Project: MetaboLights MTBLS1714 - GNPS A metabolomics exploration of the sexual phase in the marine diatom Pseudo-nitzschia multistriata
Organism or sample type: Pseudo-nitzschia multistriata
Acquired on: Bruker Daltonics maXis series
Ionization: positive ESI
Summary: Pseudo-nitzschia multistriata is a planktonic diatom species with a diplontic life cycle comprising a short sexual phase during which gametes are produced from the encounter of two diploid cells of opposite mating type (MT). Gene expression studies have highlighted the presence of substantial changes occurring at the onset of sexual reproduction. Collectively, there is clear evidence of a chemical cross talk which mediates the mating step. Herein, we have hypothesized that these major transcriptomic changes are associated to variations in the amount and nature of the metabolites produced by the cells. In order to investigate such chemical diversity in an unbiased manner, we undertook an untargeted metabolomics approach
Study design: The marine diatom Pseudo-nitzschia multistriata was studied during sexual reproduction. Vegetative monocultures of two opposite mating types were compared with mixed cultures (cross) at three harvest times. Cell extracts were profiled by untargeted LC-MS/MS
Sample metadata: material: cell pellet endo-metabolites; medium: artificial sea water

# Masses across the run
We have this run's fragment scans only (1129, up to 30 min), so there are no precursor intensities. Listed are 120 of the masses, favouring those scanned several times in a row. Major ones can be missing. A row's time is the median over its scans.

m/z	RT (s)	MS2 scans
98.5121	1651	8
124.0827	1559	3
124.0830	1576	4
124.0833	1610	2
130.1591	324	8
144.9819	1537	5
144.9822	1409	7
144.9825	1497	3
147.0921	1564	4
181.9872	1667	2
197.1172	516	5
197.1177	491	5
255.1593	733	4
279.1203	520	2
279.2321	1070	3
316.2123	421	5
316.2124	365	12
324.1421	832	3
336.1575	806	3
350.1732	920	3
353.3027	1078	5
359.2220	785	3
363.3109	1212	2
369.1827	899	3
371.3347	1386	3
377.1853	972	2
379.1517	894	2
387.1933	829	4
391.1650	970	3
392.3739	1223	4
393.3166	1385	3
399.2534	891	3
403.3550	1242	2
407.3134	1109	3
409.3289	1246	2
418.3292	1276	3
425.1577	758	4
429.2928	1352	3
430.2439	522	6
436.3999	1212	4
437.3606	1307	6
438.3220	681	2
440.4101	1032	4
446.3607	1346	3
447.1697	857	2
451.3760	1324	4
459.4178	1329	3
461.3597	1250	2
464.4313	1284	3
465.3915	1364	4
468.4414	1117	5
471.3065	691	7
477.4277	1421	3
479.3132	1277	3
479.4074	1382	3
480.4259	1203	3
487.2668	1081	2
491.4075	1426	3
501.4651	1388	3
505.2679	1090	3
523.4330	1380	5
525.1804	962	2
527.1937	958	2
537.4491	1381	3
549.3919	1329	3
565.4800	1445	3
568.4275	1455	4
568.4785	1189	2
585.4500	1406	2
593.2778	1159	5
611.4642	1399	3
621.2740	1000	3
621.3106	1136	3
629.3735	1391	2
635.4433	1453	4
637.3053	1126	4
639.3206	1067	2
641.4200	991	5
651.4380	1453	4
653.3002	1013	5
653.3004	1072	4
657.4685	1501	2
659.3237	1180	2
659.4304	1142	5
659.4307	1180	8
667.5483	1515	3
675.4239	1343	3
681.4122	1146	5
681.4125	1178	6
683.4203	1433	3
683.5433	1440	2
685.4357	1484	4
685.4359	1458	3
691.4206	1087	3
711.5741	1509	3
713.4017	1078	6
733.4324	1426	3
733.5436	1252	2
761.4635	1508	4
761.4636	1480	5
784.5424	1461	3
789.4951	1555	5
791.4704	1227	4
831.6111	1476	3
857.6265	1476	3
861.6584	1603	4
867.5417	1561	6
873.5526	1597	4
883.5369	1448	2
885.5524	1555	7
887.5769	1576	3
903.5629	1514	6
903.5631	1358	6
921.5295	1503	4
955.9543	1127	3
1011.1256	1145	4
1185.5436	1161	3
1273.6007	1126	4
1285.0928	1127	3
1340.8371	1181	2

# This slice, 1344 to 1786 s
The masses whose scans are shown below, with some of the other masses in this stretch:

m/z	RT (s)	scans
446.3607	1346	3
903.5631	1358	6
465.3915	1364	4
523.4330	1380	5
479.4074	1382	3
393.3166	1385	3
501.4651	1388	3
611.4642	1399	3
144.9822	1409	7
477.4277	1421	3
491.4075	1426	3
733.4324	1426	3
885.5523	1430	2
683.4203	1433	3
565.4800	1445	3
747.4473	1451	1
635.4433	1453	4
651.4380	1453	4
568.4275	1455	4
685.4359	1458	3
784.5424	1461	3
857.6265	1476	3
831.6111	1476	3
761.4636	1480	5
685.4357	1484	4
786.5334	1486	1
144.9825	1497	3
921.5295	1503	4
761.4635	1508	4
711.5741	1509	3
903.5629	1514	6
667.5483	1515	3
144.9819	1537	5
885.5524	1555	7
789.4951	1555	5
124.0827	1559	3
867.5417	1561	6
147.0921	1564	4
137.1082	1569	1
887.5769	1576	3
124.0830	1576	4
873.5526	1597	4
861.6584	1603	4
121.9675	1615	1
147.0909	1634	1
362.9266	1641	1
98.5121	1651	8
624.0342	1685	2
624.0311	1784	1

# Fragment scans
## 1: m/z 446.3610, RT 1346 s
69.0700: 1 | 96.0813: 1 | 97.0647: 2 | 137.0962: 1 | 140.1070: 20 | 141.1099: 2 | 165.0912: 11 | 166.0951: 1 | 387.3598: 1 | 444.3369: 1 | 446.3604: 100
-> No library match. Formula: undetermined. By mass alone: 140.1070 C8H14NO+, 137.0962 C9H13O+, 97.0647 C6H9O+, 69.0700 C5H9+.

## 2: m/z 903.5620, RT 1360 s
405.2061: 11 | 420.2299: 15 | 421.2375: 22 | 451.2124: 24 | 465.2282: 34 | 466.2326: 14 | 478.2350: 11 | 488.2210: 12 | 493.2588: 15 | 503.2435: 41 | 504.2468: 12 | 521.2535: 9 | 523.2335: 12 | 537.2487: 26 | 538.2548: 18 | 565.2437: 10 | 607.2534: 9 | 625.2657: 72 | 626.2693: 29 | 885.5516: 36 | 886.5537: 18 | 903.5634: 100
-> Likely formula C55H74N4O7 ([M+H]+, ion C55H75N4O7+). Likely class: Tetrapyrroles and derivatives.
Annotated peaks:
405.2061: C26H29O4+
420.2299: C25H30N3O3+
421.2375: C27H33O4+
478.2350: C27H32N3O5+
523.2335: C31H31N4O4+
537.2487: C32H33N4O4+
538.2548: C29H36N3O7+
565.2437: C33H33N4O5+
607.2534: C35H35N4O6+
625.2657: C35H37N4O7+
885.5516: C55H73N4O6+
903.5634: precursor
Ranked candidates for C55H74N4O7 [M+H]+:
C=Cc1c(C)c2cc3nc(c4c5nc(cc6[nH]c(cc1[nH]2)c(C)c6CC)C(C)=C5C(=O)OC4(O)C(=O)OC)C(CCC(=O)OCC=C(C)CCCC(C)CCCC(C)CCCC(C)C)C3C 0.41
CCC1=C(C)C2=NC1=CC1=C(C)C3=C(O)C(O)(C(=O)OC)C(=C4NC(=CC5=NC(=C2)C(C(C)=O)=C5C)C(C)C4CCC(=O)OCC=C(C)CCCC(C)CCCC(C)CCCC(C)C)C3=N1 0.06
something else 0.53

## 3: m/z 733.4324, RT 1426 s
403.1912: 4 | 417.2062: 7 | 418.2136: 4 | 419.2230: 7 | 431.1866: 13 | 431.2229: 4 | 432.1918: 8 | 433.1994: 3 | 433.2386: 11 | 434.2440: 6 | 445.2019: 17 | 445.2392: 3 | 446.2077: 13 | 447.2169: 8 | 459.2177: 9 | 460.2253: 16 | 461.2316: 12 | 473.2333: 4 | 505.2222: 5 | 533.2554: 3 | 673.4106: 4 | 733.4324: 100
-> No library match. Tentative formulas, best first: C44H61O9+, score 0.59. Top candidate: [M+H]+ of C44H60O9. If C44H61O9+: fragments: 673.4106 C42H57O7+, 533.2554 C32H37O7+, 505.2222 C30H33O7+, 473.2333 C30H33O5+, 461.2316 C29H33O5+, 459.2177 C29H31O5+, 447.2169 C28H31O5+, 445.2392 C29H33O4+, 445.2019 C28H29O5+, 433.2386 C28H33O4+, 431.2229 C28H31O4+, 431.1866 C27H27O5+, 419.2230 C27H31O4+, 417.2062 C27H29O4+, 403.1912 C26H27O4+. Losses from the precursor: C2H4O2 to 673.4106.

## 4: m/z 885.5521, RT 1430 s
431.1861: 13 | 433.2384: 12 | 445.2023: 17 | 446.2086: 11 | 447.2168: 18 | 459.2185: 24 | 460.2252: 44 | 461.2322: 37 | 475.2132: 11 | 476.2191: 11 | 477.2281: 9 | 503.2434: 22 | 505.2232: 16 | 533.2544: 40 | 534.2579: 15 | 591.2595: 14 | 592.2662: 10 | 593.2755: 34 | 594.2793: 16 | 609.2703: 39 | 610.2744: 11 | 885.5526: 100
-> Likely formula C55H72N4O6 ([M+H]+, ion C55H73N4O6+). Likely class: Tetrapyrroles and derivatives.
Annotated peaks:
446.2086: C26H28N3O4+
461.2322: C29H33O5+
476.2191: C27H30N3O5+
505.2232: C31H29N4O3+
533.2544: C33H33N4O3+
591.2595: C35H35N4O5+
593.2755: C35H37N4O5+
609.2703: C35H37N4O6+
885.5526: precursor
Ranked candidates for C55H72N4O6 [M+H]+:
CCC1c2cc3[nH]c4c(c3C)C(=O)C(C(=O)OC)=c4c3nc(cc4[nH]c(cc(n2)C1C)c(=C(C)O)c4C)C(C)C3CCC(=O)OCC=C(C)CCCC(C)CCC=C(C)CCC=C(C)C 0.11
CC=C1c2cc3[nH]c4c(c3C)C(=O)C(C(=O)OC)=c4c3nc(cc4[nH]c(cc(n2)C1C)c(=C(C)O)c4C)C(C)C3CCC(=O)OCC=C(C)CCCC(C)CCCC(C)CCC=C(C)C 0.06
C=Cc1c(C)c2cc3nc(c4c5[nH]c(cc6nc(cc1[nH]2)C(C)=C6CC)c(C)c5C(=O)C4C(=O)OC)C(CCC(=O)OCC=C(C)CCCC(C)CCC(=O)C(C)CCCC(C)C)C3C (in silico) 0.05
CC=C1c2cc3[nH]c4c(c5nc(cc6[nH]c(cc(n2)C1C)c(C(C)=O)c6C)C(C)C5CCC(=O)OCC=C(C)CCCC(C)CCCC(C)CCC=C(C)C)C(C(=O)OC)=C(O)c4c3C 0.04
C=CC1=C(C)C2=NC1=CC1=NC(=CC3=NC4=C(C5=NC(=C2)C(C)C5CCC(=O)OCC=C(C)CCCC(C)CCCC(C)CCCC(C)C)C(O)(C(=O)OC)C(=O)C4=C3C)C(CC)=C1C 0.04
something else 0.70

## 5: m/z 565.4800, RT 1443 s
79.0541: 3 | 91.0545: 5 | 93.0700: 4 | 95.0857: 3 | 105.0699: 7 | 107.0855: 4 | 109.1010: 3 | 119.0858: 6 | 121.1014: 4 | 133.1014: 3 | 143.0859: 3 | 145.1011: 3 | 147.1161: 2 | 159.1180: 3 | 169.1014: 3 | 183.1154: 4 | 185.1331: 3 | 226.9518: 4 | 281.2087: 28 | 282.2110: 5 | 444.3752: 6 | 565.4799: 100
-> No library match. Formula: undetermined. By mass alone: 169.1014 C13H13+, 145.1011 C11H13+, 143.0859 C11H11+, 133.1014 C10H13+, 121.1014 C9H13+, 119.0858 C9H11+, 109.1010 C8H13+, 107.0855 C8H11+, 105.0699 C8H9+, 95.0857 C7H11+, 93.0700 C7H9+, 91.0545 C7H7+, 79.0541 C6H7+.

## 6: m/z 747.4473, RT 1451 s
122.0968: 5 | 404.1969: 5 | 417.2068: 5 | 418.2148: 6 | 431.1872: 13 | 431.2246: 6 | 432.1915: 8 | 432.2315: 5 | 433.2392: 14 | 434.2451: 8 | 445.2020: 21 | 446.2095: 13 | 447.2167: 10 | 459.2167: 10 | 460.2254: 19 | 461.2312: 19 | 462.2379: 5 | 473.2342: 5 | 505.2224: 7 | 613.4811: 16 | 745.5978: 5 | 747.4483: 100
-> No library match. Formula: undetermined. By mass alone: 122.0968 C8H12N+.

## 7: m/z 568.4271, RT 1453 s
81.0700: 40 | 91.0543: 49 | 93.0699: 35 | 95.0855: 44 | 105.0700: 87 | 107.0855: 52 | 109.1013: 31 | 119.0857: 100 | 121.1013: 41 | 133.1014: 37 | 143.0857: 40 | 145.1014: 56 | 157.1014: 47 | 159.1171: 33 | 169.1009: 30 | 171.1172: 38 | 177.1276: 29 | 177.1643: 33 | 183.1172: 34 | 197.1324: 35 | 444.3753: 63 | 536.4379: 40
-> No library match. Tentative formulas, best first: C38H54N3O+, score 0.31. By mass alone: 171.1172 C13H15+, 169.1009 C13H13+, 159.1171 C12H15+, 157.1014 C12H13+, 145.1014 C11H13+, 143.0857 C11H11+, 133.1014 C10H13+, 121.1013 C9H13+, 119.0857 C9H11+, 109.1013 C8H13+, 107.0855 C8H11+, 105.0700 C8H9+, 95.0855 C7H11+, 93.0699 C7H9+, 91.0543 C7H7+, 81.0700 C6H9+.

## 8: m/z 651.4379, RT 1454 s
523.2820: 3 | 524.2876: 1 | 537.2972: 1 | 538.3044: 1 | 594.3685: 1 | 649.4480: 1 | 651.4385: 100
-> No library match. Tentative formulas, best first: C39H59N2O6+, score 0.25.

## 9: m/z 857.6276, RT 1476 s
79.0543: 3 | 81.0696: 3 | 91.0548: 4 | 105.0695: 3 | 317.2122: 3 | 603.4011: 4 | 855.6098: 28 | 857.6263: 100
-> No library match. Formula: undetermined. By mass alone: 105.0695 C8H9+, 91.0548 C7H7+, 81.0696 C6H9+, 79.0543 C6H7+.

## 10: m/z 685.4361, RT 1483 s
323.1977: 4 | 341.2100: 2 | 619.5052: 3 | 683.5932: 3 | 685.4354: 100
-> Ion formula C42H63NaO4P+; adduct and structure open. Another ion of the same compound would help confirm this.

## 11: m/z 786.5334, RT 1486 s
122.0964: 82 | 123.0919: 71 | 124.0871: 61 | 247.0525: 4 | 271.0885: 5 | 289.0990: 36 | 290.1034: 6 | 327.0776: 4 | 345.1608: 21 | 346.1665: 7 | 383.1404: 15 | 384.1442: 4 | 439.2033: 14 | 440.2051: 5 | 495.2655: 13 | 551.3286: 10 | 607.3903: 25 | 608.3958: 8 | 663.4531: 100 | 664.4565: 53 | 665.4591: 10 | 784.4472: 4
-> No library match. Formula: undetermined. By mass alone: 124.0871 C6H10N3+, 123.0919 C7H11N2+, 122.0964 C8H12N+.

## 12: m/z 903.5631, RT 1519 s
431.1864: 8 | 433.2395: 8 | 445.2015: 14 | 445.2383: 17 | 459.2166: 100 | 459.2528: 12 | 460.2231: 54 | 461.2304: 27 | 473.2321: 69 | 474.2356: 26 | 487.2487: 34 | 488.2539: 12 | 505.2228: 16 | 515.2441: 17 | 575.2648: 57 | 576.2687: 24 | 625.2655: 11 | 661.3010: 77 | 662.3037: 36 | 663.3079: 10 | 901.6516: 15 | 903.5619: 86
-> Tentative composition C55H75N4O7+.
Annotated peaks:
459.2166: C29H31O5+
459.2528: C30H35O4+
460.2231: C27H30N3O4+
461.2304: C24H33N2O7+
473.2321: C30H33O5+
575.2648: C35H35N4O4+
625.2655: C35H37N4O7+
661.3010: C39H41N4O6+
903.5619: precursor

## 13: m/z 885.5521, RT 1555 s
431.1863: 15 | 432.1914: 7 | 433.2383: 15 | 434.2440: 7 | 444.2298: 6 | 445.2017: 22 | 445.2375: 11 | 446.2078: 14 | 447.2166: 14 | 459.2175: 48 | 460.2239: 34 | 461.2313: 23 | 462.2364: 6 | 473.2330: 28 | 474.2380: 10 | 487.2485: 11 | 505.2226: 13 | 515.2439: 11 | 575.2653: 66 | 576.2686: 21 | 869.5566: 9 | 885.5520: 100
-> Tentative composition C55H73N4O6+.
Annotated peaks:
444.2298: C27H30N3O3+
446.2078: C26H28N3O4+
447.2166: C28H31O5+
460.2239: C27H30N3O4+
505.2226: C31H29N4O3+
575.2653: C35H35N4O4+
885.5520: precursor
Ranked candidates for C55H72N4O6 [M+H]+:
C=CC1=C(C)C2=NC1=CC1=NC(=C(CC)C1=CO)C=C1N=C3C(=C1C)C(=O)C(C(=O)OC)C3=C1NC(=C2)C(C)C1CCC(=O)OCC=C(C)CCCC(C)CCCC(C)CCCC(C)C 0.07
C=Cc1c(C)c2cc3nc(c4c5[nH]c(cc6nc(cc1[nH]2)C(C)=C6CC)c(C)c5C(=O)C4C(=O)OC)C(CCC(=O)OCC=C(C)CCCC(C)CCC(=O)C(C)CCCC(C)C)C3C (in silico) 0.03
something else 0.90

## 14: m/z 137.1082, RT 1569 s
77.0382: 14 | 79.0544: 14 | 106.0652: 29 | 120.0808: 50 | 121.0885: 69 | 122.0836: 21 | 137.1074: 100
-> Likely formula C8H12N2 ([M+H]+, ion C8H13N2+).
Annotated peaks:
77.0382: C6H5+
79.0544: C6H7+
106.0652: C7H8N+
120.0808: C8H10N+
121.0885: C8H11N+•
122.0836: C7H10N2+•
137.1074: precursor

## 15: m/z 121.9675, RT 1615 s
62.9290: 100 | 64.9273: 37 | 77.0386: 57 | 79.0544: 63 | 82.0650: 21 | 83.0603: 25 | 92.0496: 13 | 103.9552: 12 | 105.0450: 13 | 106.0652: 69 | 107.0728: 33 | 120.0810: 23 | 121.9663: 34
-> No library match. Formula: undetermined.

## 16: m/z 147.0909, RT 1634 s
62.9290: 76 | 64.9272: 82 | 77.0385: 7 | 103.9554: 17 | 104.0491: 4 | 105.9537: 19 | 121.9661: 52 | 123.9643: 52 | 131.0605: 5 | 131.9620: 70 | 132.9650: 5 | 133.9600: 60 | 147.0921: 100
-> Reads as inorganic or metal-containing ion.

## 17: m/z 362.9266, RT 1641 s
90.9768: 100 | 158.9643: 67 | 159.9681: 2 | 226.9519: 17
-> Reads as salt cluster ion.

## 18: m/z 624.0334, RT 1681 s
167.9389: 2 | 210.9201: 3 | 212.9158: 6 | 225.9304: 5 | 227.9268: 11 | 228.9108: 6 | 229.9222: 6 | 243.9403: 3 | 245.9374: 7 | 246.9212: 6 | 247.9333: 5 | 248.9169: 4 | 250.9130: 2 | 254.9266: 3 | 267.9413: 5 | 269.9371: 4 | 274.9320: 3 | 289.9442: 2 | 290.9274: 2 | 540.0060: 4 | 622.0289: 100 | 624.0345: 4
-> Reads as inorganic or metal-containing ion.

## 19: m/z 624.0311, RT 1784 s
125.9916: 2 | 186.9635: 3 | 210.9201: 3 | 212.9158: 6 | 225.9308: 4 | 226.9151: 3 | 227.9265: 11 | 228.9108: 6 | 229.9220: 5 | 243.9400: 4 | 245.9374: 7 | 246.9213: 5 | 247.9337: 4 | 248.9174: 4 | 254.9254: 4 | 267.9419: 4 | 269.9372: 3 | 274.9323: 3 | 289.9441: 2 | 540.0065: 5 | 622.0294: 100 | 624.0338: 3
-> Reads as inorganic or metal-containing ion.

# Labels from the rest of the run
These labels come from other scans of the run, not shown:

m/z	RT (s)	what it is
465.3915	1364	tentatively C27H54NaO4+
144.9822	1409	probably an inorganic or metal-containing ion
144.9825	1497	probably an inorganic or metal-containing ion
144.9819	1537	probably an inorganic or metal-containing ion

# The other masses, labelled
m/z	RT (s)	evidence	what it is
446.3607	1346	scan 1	unlabelled
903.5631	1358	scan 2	probably C55H74N4O7 [M+H]+
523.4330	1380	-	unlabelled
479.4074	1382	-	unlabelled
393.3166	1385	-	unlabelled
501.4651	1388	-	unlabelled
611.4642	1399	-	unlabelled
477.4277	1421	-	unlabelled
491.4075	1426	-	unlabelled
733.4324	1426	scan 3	unlabelled
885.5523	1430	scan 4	probably C55H72N4O6 [M+H]+
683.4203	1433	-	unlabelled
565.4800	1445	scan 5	unlabelled
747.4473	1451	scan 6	unlabelled
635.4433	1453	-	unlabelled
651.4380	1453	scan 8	unlabelled
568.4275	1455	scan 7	unlabelled
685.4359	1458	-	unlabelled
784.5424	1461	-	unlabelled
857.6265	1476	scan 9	unlabelled
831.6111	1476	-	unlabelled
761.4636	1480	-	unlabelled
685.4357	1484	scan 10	probably C42H63NaO4P+
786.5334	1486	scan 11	unlabelled
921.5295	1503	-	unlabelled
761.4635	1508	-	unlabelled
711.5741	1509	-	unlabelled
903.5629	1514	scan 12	tentatively C55H75N4O7+
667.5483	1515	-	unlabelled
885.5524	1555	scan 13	tentatively C55H73N4O6+
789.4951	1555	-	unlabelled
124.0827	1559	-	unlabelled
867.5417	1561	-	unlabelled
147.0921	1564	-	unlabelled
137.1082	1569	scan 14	probably C8H12N2 [M+H]+
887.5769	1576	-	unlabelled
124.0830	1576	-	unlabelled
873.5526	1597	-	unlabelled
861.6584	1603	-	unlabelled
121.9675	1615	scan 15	unlabelled
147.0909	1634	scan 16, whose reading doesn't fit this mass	unlabelled
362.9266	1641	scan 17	probably a salt cluster ion
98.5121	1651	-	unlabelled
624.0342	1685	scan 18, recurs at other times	probably an inorganic or metal-containing ion (perhaps background, or a peak's tail)
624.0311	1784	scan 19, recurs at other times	probably an inorganic or metal-containing ion (perhaps background, or a peak's tail)